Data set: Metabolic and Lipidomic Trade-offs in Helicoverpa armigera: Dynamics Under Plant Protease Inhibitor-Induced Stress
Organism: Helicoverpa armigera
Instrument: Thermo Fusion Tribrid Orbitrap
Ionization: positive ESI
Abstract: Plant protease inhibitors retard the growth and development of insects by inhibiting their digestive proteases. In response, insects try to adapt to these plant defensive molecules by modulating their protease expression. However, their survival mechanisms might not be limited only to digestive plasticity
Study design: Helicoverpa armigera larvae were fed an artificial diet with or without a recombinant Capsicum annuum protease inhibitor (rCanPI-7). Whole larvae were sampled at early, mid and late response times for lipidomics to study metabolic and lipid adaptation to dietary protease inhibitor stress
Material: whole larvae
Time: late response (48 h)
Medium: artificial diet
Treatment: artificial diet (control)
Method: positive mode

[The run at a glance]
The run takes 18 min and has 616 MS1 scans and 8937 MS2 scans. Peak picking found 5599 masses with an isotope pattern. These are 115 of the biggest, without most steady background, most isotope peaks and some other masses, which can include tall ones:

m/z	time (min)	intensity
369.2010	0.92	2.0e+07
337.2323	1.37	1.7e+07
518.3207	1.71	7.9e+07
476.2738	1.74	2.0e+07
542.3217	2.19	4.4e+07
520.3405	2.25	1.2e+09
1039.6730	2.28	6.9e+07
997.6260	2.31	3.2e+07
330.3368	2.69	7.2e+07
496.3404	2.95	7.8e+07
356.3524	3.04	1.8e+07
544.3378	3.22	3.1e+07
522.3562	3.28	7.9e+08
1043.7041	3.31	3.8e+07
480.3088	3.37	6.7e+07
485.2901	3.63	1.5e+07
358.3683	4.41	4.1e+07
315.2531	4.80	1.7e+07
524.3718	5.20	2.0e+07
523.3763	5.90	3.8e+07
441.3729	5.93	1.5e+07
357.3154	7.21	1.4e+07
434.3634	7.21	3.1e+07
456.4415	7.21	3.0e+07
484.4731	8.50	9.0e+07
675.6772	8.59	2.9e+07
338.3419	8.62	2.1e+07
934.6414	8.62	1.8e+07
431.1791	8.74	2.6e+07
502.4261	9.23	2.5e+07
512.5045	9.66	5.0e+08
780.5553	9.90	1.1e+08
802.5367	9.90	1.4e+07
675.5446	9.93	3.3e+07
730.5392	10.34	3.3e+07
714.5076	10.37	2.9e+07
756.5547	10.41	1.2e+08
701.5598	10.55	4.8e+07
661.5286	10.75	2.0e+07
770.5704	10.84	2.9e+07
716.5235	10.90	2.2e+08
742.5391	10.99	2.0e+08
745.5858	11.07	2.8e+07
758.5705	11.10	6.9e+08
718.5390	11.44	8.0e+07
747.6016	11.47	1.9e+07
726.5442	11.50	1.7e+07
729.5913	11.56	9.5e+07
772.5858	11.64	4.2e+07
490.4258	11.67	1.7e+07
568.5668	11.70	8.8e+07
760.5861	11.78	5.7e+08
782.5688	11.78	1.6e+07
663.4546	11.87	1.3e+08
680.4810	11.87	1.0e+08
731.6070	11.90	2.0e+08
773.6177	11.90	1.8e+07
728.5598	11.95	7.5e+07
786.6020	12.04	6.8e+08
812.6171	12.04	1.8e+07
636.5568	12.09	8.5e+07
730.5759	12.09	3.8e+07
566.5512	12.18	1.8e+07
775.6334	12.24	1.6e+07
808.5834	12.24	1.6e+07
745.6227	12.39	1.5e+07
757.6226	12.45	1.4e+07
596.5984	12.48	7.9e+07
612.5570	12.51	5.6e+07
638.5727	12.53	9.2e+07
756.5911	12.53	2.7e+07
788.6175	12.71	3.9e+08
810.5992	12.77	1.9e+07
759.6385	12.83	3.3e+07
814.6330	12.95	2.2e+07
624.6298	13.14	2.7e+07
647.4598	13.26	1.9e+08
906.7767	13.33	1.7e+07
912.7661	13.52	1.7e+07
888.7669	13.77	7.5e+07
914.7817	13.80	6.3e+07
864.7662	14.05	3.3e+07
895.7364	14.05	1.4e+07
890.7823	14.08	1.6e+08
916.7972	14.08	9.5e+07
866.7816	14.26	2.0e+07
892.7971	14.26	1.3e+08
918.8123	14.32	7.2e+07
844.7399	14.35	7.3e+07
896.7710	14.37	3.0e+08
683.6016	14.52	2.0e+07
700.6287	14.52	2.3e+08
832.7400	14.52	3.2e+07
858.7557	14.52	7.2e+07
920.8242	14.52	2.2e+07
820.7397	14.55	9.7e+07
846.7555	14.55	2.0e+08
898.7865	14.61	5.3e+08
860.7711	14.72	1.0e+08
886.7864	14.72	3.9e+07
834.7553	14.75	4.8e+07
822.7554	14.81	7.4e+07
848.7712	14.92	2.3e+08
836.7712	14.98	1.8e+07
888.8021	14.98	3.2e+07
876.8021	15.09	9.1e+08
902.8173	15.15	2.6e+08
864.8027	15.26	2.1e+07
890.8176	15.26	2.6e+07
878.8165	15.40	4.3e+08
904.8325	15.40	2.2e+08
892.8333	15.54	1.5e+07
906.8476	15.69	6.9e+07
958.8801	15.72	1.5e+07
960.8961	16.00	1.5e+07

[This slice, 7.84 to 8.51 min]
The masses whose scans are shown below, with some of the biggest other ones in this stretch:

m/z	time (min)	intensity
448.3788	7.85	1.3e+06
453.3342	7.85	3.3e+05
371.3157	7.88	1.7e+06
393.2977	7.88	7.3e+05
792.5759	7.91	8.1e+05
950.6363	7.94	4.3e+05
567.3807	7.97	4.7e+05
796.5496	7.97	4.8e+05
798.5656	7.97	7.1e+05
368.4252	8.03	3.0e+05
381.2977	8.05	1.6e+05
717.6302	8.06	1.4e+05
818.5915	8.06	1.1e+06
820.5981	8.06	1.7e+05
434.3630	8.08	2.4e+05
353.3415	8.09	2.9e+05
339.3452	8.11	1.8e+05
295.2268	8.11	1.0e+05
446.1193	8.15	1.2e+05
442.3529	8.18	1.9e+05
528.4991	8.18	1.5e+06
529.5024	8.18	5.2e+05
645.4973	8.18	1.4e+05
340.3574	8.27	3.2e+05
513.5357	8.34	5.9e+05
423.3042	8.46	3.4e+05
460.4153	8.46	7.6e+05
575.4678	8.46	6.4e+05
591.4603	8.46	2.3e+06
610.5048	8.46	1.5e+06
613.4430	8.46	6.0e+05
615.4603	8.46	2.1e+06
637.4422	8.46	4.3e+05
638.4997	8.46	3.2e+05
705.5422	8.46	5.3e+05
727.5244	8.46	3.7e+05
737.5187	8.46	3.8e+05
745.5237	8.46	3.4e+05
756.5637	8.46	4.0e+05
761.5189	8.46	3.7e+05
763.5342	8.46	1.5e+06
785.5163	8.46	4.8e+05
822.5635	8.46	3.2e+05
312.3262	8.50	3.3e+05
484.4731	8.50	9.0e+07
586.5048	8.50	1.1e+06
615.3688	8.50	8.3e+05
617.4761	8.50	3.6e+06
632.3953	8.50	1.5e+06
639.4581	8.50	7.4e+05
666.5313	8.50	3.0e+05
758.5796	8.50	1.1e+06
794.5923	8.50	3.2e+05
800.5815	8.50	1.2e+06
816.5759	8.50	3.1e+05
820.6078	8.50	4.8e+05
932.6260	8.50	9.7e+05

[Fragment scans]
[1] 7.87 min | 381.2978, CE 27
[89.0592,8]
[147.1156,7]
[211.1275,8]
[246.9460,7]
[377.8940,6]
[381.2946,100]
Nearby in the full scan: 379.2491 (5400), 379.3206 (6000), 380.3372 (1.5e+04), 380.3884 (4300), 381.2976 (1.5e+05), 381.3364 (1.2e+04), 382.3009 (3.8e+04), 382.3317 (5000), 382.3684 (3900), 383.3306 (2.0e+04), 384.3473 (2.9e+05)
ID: The ion is C21H42NaO4+. This ion alone may not settle the call.

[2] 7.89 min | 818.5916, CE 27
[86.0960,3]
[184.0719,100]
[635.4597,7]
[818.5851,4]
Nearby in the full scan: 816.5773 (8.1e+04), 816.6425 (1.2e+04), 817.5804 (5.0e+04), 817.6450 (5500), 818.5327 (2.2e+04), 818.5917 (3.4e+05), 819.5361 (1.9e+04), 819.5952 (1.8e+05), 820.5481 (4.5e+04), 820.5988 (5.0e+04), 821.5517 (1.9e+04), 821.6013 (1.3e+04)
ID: Likely the lipid PC 36:2;O2 (C44H84NO10P, [M+H]+). Estimated probability 0.82.
Assigned peaks: 184.0719: C5H15NO4P+; 635.4597: C34H68O8P+; 818.5851: C44H85NO10P+ (precursor)

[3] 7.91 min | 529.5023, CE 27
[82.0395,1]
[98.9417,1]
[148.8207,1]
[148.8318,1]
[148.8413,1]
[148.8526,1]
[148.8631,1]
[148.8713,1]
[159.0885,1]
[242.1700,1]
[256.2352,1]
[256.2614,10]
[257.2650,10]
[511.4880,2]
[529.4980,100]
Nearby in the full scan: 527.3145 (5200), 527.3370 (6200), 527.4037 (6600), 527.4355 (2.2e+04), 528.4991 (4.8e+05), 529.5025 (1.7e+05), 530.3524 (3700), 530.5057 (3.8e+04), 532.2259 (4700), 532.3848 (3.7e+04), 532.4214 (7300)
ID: The ion is C32H66NO4+. What was isolated is the M+1 isotope of that ion.

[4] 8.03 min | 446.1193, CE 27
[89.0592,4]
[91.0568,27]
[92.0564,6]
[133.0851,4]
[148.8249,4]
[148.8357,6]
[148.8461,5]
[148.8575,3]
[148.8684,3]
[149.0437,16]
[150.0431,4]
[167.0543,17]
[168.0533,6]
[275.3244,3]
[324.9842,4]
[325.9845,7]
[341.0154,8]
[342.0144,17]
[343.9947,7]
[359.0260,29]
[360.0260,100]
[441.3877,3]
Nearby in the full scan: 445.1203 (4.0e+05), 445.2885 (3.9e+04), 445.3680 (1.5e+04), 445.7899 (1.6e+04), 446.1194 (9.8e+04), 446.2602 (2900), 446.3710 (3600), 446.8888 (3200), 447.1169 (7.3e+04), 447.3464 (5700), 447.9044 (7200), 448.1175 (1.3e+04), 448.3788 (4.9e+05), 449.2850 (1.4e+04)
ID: Likely siloxane background ion. This scan alone may not settle the call. Estimated probability 0.93.

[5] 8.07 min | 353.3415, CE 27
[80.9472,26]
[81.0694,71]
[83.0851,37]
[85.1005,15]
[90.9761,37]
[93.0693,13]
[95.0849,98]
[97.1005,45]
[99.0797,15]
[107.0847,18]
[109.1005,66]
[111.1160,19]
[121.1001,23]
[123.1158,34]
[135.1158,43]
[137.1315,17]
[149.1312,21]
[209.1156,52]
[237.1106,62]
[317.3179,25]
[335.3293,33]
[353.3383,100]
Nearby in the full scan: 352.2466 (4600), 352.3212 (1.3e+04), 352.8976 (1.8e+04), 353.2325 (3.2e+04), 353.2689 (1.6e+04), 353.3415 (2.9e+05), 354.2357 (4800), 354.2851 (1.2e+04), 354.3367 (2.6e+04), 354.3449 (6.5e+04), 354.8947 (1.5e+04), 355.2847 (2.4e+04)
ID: C23H45O2+; most likely C23H44O2 as [M+H]+. No structure assigned. Estimated probability 0.77.
Candidates for C23H44O2 [M+H]+, with the chance of each: 0.11 tricosane-2,21-dione, CCC(=O)CCCCCCCCCCCCCCCCCCC(C)=O; 0.89 other
Assigned peaks: 81.0694: C6H9+; 83.0851: C6H11+; 85.1005: C6H13+; 93.0693: C7H9+; 95.0849: C7H11+; 97.1005: C7H13+; 99.0797: C6H11O+; 107.0847: C8H11+; 109.1005: C8H13+; 111.1160: C8H15+; 121.1001: C9H13+; 123.1158: C9H15+; 135.1158: C10H15+; 137.1315: C10H17+; 149.1312: C11H17+; 317.3179: C23H41+; 335.3293: C23H43O+; 353.3383: C23H45O2+ (precursor)

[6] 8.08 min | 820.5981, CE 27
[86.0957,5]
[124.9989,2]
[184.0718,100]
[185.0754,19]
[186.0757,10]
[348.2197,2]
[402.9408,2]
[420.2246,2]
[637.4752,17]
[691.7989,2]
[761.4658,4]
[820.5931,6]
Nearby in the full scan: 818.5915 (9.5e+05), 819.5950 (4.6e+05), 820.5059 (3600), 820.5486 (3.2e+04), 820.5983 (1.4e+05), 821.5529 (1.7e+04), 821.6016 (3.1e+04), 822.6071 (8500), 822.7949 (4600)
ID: Likely the lipid PC 36:2;O2 (C44H84NO10P, [M+H]+). What was isolated is the M+2 isotope of that ion. Estimated probability 0.70.

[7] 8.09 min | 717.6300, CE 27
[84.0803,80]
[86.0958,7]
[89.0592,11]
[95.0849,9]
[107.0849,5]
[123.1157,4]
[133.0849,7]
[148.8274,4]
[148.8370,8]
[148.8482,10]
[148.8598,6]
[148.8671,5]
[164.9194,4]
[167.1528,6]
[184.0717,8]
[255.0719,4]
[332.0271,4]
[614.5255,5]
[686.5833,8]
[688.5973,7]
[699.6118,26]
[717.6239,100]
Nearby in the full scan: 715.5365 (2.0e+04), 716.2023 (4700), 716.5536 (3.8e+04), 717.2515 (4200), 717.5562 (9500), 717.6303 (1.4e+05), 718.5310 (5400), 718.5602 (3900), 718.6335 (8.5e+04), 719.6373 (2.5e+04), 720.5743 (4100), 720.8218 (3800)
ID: Mass differences fit CH5N to 686.5833. Formula candidates: C48H81N2O2+ 0.68. If right, neutral C48H80N2O2, [M+H]+. Under C48H81N2O2+: assigned product ions: 699.6118 C48H79N2O+, 688.5973 C47H78NO2+, 686.5833 C47H76NO2+, 614.5255 C43H68NO+, 167.1528 C10H19N2+, 123.1157 C9H15+, 107.0849 C8H11+, 95.0849 C7H11+, 86.0958 C5H12N+, 84.0803 C5H10N+. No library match.

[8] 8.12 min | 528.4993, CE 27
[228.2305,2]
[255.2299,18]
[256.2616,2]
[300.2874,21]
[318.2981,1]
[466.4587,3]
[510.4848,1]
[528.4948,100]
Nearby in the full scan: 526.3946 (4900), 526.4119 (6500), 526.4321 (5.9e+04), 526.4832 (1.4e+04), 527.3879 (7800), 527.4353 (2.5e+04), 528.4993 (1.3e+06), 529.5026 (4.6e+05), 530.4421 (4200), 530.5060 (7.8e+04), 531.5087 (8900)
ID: Ion formula probably C32H66NO4+. Estimated probability 0.53. Likely class: Fatty Acyls.
Candidates for C32H65NO4 [M+H]+, with the chance of each: 0.10 CCCCCCCCCCCCCC(=O)OCCN(CCCCCCCCCCCC)CCOCCO (in silico); 0.90 other
Assigned peaks: 228.2305: C14H30NO+; 255.2299: C16H31O2+; 256.2616: C16H34NO+; 300.2874: C18H38NO2+; 466.4587: C30H60NO2+; 528.4948: C32H66NO4+ (precursor)

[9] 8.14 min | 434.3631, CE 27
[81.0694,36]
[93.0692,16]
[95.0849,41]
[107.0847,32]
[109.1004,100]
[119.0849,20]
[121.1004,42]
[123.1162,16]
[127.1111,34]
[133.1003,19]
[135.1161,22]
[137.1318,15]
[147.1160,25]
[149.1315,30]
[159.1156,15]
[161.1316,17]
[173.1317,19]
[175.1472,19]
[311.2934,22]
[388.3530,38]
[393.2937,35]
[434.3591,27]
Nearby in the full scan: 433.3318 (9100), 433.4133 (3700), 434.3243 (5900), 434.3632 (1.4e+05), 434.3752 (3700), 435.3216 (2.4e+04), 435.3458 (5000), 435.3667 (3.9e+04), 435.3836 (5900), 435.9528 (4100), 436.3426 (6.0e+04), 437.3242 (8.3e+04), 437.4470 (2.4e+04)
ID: C27H48NO3+; most likely C27H44O3 as [M+NH4]+. No structure assigned. Estimated probability 0.72. Likely class: Prenol lipids.
Candidates for C27H44O3 [M+NH4]+, with the chance of each: 0.11 Secalciferol, C=C1CCC(O)CC1=CC=C1CCCC2(C)C1CCC2C(C)CCC(O)C(C)(C)O; 0.89 other
Assigned peaks: 81.0694: C6H9+; 93.0692: C7H9+; 95.0849: C7H11+; 107.0847: C8H11+; 109.1004: C8H13+; 119.0849: C9H11+; 121.1004: C9H13+; 123.1162: C9H15+; 127.1111: C8H15O+; 133.1003: C10H13+; 135.1161: C10H15+; 137.1318: C10H17+; 147.1160: C11H15+; 149.1315: C11H17+; 159.1156: C12H15+; 161.1316: C12H17+; 173.1317: C13H17+; 175.1472: C13H19+; 311.2934: C20H39O2+; 434.3591: C27H48NO3+ (precursor)

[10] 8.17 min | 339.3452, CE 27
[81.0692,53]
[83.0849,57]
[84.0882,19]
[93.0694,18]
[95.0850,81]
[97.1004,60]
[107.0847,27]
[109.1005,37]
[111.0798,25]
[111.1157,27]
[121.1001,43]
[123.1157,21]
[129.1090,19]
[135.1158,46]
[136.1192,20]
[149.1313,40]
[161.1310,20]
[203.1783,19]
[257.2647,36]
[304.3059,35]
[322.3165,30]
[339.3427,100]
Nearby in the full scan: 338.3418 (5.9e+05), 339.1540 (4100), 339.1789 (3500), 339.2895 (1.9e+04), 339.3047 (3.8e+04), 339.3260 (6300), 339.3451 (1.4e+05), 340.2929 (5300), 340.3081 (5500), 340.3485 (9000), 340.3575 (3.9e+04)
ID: A weak lead: FA 22:1 amide, C22H43NO, [M+H]+. What was isolated is the M+1 isotope of that ion. Estimated probability 0.91.

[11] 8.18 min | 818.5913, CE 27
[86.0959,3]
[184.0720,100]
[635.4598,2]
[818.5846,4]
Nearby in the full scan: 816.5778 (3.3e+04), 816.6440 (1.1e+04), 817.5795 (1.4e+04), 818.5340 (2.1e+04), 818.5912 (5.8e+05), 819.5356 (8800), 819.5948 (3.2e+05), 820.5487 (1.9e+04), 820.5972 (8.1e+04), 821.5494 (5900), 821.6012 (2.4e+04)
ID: Likely the lipid PC 36:2;O2 (C44H84NO10P, [M+H]+). Estimated probability 0.82.
Assigned peaks: 184.0720: C5H15NO4P+; 818.5846: C44H85NO10P+ (precursor)

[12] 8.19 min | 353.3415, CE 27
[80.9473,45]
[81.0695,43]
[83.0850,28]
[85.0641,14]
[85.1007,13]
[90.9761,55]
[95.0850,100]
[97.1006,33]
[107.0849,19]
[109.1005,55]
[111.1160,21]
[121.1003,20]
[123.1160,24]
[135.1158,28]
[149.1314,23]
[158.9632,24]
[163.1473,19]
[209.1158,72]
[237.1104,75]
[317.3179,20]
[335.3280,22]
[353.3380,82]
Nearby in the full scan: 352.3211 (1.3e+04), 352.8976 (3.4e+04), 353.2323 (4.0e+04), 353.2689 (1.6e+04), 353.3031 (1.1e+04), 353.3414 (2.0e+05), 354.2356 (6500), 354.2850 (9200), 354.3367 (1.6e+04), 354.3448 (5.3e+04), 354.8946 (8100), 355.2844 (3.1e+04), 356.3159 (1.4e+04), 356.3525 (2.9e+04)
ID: C23H45O2+; most likely C23H44O2 as [M+H]+. No structure assigned. Estimated probability 0.77.
Candidates for C23H44O2 [M+H]+, with the chance of each: 0.11 tricosane-2,21-dione, CCC(=O)CCCCCCCCCCCCCCCCCCC(C)=O; 0.89 other
Assigned peaks: 81.0695: C6H9+; 83.0850: C6H11+; 85.0641: C5H9O+; 85.1007: C6H13+; 95.0850: C7H11+; 97.1006: C7H13+; 107.0849: C8H11+; 109.1005: C8H13+; 111.1160: C8H15+; 121.1003: C9H13+; 123.1160: C9H15+; 135.1158: C10H15+; 149.1314: C11H17+; 163.1473: C12H19+; 317.3179: C23H41+; 335.3280: C23H43O+; 353.3380: C23H45O2+ (precursor)

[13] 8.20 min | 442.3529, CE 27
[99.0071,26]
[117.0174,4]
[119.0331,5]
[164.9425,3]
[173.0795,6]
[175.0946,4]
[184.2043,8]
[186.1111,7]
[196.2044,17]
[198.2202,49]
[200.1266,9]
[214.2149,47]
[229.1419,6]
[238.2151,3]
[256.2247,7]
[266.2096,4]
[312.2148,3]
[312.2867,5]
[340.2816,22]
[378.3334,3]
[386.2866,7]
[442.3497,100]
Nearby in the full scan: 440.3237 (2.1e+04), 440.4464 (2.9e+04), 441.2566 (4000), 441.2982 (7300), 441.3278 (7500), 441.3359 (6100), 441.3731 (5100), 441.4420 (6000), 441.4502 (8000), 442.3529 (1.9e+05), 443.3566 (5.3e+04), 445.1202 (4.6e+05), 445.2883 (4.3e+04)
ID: Ion formula probably C25H48NO5+. Estimated probability 0.62.
Assigned peaks: 99.0071: C4H3O3+; 117.0174: C4H5O4+; 119.0331: C4H7O4+; 173.0795: C8H13O4+; 175.0946: C8H15O4+; 184.2043: C12H26N+; 186.1111: C9H16NO3+; 196.2044: C13H26N+; 198.2202: C13H28N+; 200.1266: C10H18NO3+; 214.2149: C13H28NO+; 229.1419: C12H21O4+; 238.2151: C15H28NO+; 256.2247: C15H30NO2+; 266.2096: C16H28NO2+; 312.2148: C17H30NO4+; 312.2867: C19H38NO2+; 340.2816: C20H38NO3+; 378.3334: C24H44NO2+; 386.2866: C21H40NO5+; 442.3497: C25H48NO5+ (precursor)

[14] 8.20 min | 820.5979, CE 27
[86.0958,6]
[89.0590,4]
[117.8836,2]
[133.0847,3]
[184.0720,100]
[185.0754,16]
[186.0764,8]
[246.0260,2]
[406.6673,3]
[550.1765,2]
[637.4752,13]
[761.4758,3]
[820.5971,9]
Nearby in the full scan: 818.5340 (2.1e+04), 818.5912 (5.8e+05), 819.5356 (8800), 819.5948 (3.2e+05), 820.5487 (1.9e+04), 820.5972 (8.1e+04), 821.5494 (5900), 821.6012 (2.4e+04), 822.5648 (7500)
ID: Likely the lipid PC 36:2;O2 (C44H84NO10P, [M+H]+). What was isolated is the M+2 isotope of that ion. Estimated probability 0.72.

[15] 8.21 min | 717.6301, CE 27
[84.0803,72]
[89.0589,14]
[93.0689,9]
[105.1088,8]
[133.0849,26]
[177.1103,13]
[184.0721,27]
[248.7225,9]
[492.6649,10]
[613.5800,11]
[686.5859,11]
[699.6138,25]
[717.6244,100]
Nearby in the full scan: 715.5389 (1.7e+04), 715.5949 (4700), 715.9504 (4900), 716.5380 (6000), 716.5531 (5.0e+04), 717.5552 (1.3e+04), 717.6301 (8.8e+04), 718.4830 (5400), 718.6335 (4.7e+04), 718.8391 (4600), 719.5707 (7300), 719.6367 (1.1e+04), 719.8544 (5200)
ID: Mass differences fit H2O to 699.6138. Fragments with one fitting formula: 133.0849 C6H13O3+, 93.0689 C7H9+, 89.0589 C4H9O2+, 84.0803 C5H10N+. No confident formula. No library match.

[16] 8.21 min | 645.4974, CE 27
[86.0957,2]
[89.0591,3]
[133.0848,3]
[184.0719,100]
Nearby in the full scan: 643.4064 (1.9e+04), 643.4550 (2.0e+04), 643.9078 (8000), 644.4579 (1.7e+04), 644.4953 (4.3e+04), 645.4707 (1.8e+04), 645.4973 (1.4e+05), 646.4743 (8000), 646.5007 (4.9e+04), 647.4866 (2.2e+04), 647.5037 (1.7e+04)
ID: SM 30:2;O2, C35H69N2O6P, [M+H]+; sphingomyelin by its class-specific fragments.
Assigned peaks: 184.0719: C5H15NO4P+

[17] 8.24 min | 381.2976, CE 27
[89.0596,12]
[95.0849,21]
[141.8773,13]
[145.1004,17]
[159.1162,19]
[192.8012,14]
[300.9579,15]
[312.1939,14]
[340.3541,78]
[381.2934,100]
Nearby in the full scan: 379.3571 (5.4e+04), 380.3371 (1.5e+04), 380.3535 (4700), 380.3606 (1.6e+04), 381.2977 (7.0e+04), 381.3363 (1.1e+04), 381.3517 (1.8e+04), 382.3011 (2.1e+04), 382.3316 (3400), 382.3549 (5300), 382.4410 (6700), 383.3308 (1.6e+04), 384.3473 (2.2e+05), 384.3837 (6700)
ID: Fragments with one fitting formula: 159.1162 C12H15+, 145.1004 C11H13+, 95.0849 C7H11+, 89.0596 C4H9O2+. No confident formula. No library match.

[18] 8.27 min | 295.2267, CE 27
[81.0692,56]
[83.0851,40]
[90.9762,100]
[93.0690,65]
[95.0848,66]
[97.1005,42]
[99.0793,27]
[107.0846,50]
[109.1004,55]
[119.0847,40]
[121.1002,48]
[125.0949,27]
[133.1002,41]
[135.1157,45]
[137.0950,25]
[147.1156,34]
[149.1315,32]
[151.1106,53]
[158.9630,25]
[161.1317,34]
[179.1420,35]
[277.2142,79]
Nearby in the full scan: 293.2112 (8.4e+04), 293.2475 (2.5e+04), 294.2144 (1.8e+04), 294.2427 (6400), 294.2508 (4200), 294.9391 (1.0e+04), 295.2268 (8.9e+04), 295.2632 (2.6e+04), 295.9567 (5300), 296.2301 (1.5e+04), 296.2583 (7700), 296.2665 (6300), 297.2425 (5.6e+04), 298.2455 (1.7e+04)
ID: C18H31O3+; most likely C18H30O3 as [M+H]+. No structure assigned. Estimated probability 0.81.
Assigned peaks: 81.0692: C6H9+; 83.0851: C6H11+; 93.0690: C7H9+; 95.0848: C7H11+; 97.1005: C7H13+; 99.0793: C6H11O+; 107.0846: C8H11+; 109.1004: C8H13+; 119.0847: C9H11+; 121.1002: C9H13+; 125.0949: C8H13O+; 133.1002: C10H13+; 135.1157: C10H15+; 137.0950: C9H13O+; 147.1156: C11H15+; 149.1315: C11H17+; 151.1106: C10H15O+; 161.1317: C12H17+; 179.1420: C12H19O+; 277.2142: C18H29O2+

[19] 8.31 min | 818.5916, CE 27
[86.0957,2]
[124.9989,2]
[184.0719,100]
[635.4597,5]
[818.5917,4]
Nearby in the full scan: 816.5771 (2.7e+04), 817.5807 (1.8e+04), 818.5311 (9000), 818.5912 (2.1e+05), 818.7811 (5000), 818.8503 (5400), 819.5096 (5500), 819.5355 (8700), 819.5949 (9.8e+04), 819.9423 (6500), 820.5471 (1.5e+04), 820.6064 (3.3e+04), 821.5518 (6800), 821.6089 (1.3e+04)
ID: Likely the lipid PC 36:2;O2 (C44H84NO10P, [M+H]+). Estimated probability 0.82.
Assigned peaks: 184.0719: C5H15NO4P+; 635.4597: C34H68O8P+; 818.5917: C44H85NO10P+ (precursor)

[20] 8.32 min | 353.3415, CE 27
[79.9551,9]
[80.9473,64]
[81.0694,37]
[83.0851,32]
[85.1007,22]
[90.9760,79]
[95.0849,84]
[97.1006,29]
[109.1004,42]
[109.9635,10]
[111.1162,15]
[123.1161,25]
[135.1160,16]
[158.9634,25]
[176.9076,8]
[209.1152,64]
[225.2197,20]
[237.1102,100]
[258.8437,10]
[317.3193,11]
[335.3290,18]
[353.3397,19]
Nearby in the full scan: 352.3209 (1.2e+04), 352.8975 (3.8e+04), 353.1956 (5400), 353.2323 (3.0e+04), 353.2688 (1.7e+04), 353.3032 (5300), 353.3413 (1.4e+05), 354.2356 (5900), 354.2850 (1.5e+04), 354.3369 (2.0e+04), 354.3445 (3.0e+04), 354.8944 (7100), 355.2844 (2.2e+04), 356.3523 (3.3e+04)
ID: C23H45O2+; most likely C23H44O2 as [M+H]+. No structure assigned. Estimated probability 0.77.
Candidates for C23H44O2 [M+H]+, with the chance of each: 0.11 tricosane-2,21-dione, CCC(=O)CCCCCCCCCCCCCCCCCCC(C)=O; 0.89 other
Assigned peaks: 81.0694: C6H9+; 83.0851: C6H11+; 85.1007: C6H13+; 95.0849: C7H11+; 97.1006: C7H13+; 109.1004: C8H13+; 111.1162: C8H15+; 123.1161: C9H15+; 135.1160: C10H15+; 225.2197: C15H29O+; 317.3193: C23H41+; 335.3290: C23H43O+; 353.3397: C23H45O2+ (precursor)

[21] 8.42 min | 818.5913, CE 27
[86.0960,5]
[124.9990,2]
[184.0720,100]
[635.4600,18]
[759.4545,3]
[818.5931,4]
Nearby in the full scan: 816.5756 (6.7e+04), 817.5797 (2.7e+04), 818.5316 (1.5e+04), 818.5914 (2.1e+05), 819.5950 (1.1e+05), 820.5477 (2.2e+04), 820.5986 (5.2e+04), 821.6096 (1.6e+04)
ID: Likely the lipid PC 36:2;O2 (C44H84NO10P, [M+H]+). Estimated probability 0.80.
Assigned peaks: 86.0960: C5H12N+; 184.0720: C5H15NO4P+; 635.4600: C34H68O8P+; 818.5931: C44H85NO10P+ (precursor)

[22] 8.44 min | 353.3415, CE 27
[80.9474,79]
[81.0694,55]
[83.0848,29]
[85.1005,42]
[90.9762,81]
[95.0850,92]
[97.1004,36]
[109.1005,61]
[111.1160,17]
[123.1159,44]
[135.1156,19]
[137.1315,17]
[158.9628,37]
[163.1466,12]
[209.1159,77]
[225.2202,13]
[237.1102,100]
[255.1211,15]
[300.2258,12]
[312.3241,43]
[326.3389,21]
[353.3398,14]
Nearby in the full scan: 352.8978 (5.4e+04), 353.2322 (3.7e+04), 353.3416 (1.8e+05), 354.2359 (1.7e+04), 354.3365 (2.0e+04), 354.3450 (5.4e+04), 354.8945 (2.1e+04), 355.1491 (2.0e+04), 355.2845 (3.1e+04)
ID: C23H45O2+; most likely C23H44O2 as [M+H]+. No structure assigned. Some main peaks are unassigned, so the spectrum may be mixed.

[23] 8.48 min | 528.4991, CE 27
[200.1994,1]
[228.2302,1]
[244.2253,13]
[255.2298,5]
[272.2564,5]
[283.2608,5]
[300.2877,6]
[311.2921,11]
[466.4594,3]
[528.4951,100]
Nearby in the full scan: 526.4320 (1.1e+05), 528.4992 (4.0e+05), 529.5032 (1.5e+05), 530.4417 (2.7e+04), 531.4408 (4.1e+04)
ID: Ion formula probably C32H66NO4+. The call may need more than this one scan. Estimated probability 0.78.
Assigned peaks: 200.1994: C12H26NO+; 228.2302: C14H30NO+; 244.2253: C14H30NO2+; 255.2298: C16H31O2+; 272.2564: C16H34NO2+; 283.2608: C18H35O2+; 300.2877: C18H38NO2+; 311.2921: C20H39O2+; 466.4594: C30H60NO2+; 528.4951: C32H66NO4+ (precursor)

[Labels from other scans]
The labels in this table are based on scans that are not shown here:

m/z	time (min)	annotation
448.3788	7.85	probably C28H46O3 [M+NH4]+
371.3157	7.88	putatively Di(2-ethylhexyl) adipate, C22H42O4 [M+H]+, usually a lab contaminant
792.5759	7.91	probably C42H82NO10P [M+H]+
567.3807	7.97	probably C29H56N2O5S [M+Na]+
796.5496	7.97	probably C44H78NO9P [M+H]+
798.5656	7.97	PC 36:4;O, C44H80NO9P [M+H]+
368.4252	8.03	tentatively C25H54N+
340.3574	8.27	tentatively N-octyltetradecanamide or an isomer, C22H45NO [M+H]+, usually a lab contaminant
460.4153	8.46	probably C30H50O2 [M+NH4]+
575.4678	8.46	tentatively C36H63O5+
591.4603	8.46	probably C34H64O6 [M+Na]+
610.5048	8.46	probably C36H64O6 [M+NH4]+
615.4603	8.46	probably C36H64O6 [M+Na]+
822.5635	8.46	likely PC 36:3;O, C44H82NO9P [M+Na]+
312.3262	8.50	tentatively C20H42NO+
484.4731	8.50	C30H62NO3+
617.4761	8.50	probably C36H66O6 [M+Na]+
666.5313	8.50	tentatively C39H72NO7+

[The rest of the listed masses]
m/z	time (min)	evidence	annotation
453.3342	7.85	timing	probably [M+Na]+ of the molecule that gives 448.3788 (C28H46O3)
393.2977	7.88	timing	probably [M+Na]+ of the molecule that gives 371.3157 (putatively Di(2-ethylhexyl) adipate), usually a lab contaminant
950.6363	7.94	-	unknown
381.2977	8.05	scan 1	probably C21H42NaO4+
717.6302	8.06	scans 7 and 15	unknown
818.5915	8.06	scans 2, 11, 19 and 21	likely PC 36:2;O2, C44H84NO10P [M+H]+
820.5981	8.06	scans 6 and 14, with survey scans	probably an isotope peak of 818.5915
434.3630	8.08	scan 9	probably C27H44O3 [M+NH4]+
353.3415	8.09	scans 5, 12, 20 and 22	probably C23H44O2 [M+H]+
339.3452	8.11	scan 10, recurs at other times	perhaps an isotope peak of C22H44NO+ (perhaps background, or a peak's tail)
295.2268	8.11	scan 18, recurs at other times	probably C18H30O3 [M+H]+ (perhaps background, or a peak's tail)
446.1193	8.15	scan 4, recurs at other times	probably a siloxane background ion (perhaps background, or a peak's tail)
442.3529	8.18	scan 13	tentatively C25H48NO5+
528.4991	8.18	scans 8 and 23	tentatively C32H66NO4+
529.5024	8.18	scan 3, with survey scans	probably an isotope peak of 528.4991
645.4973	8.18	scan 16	SM 30:2;O2, C35H69N2O6P [M+H]+
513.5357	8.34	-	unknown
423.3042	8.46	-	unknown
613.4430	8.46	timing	probably [M+2Na-H]+ of the molecule that gives 591.4603 (C34H64O6)
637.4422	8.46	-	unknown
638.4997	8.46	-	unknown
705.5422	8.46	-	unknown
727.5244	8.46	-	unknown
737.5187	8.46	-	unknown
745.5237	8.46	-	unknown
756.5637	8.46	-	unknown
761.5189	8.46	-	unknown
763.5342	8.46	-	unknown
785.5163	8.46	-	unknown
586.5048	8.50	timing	probably [M+NH4]+ of the molecule that gives 591.4603 (C34H64O6)
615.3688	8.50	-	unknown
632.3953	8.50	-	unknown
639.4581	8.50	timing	probably [M+2Na-H]+ of the molecule that gives 617.4761 (C36H66O6)
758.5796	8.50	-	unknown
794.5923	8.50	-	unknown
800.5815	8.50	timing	probably [M+H]+ of the molecule that gives 822.5635 (likely PC 36:3;O)
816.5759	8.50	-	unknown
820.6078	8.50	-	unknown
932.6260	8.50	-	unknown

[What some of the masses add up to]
- At 7.85 min, 2 masses probably come from one molecule, C28H46O3: 448.3788 [M+NH4]+ and 453.3342 [M+Na]+.
- At 7.88 min, 2 masses probably come from one molecule, putatively Di(2-ethylhexyl) adipate (C22H42O4), usually a lab contaminant: 371.3157 [M+H]+ and 393.2977 [M+Na]+.
- At 8.46 min, 2 masses probably come from one molecule, likely PC 36:3;O (C44H82NO9P): 822.5635 [M+Na]+ and 800.5815 [M+H]+.
- At 8.46 min, 3 masses probably come from one molecule, C34H64O6: 591.4603 [M+Na]+, 586.5048 [M+NH4]+ and 613.4430 [M+2Na-H]+.
- At 8.50 min, 2 masses probably come from one molecule, C36H66O6: 617.4761 [M+Na]+ and 639.4581 [M+2Na-H]+.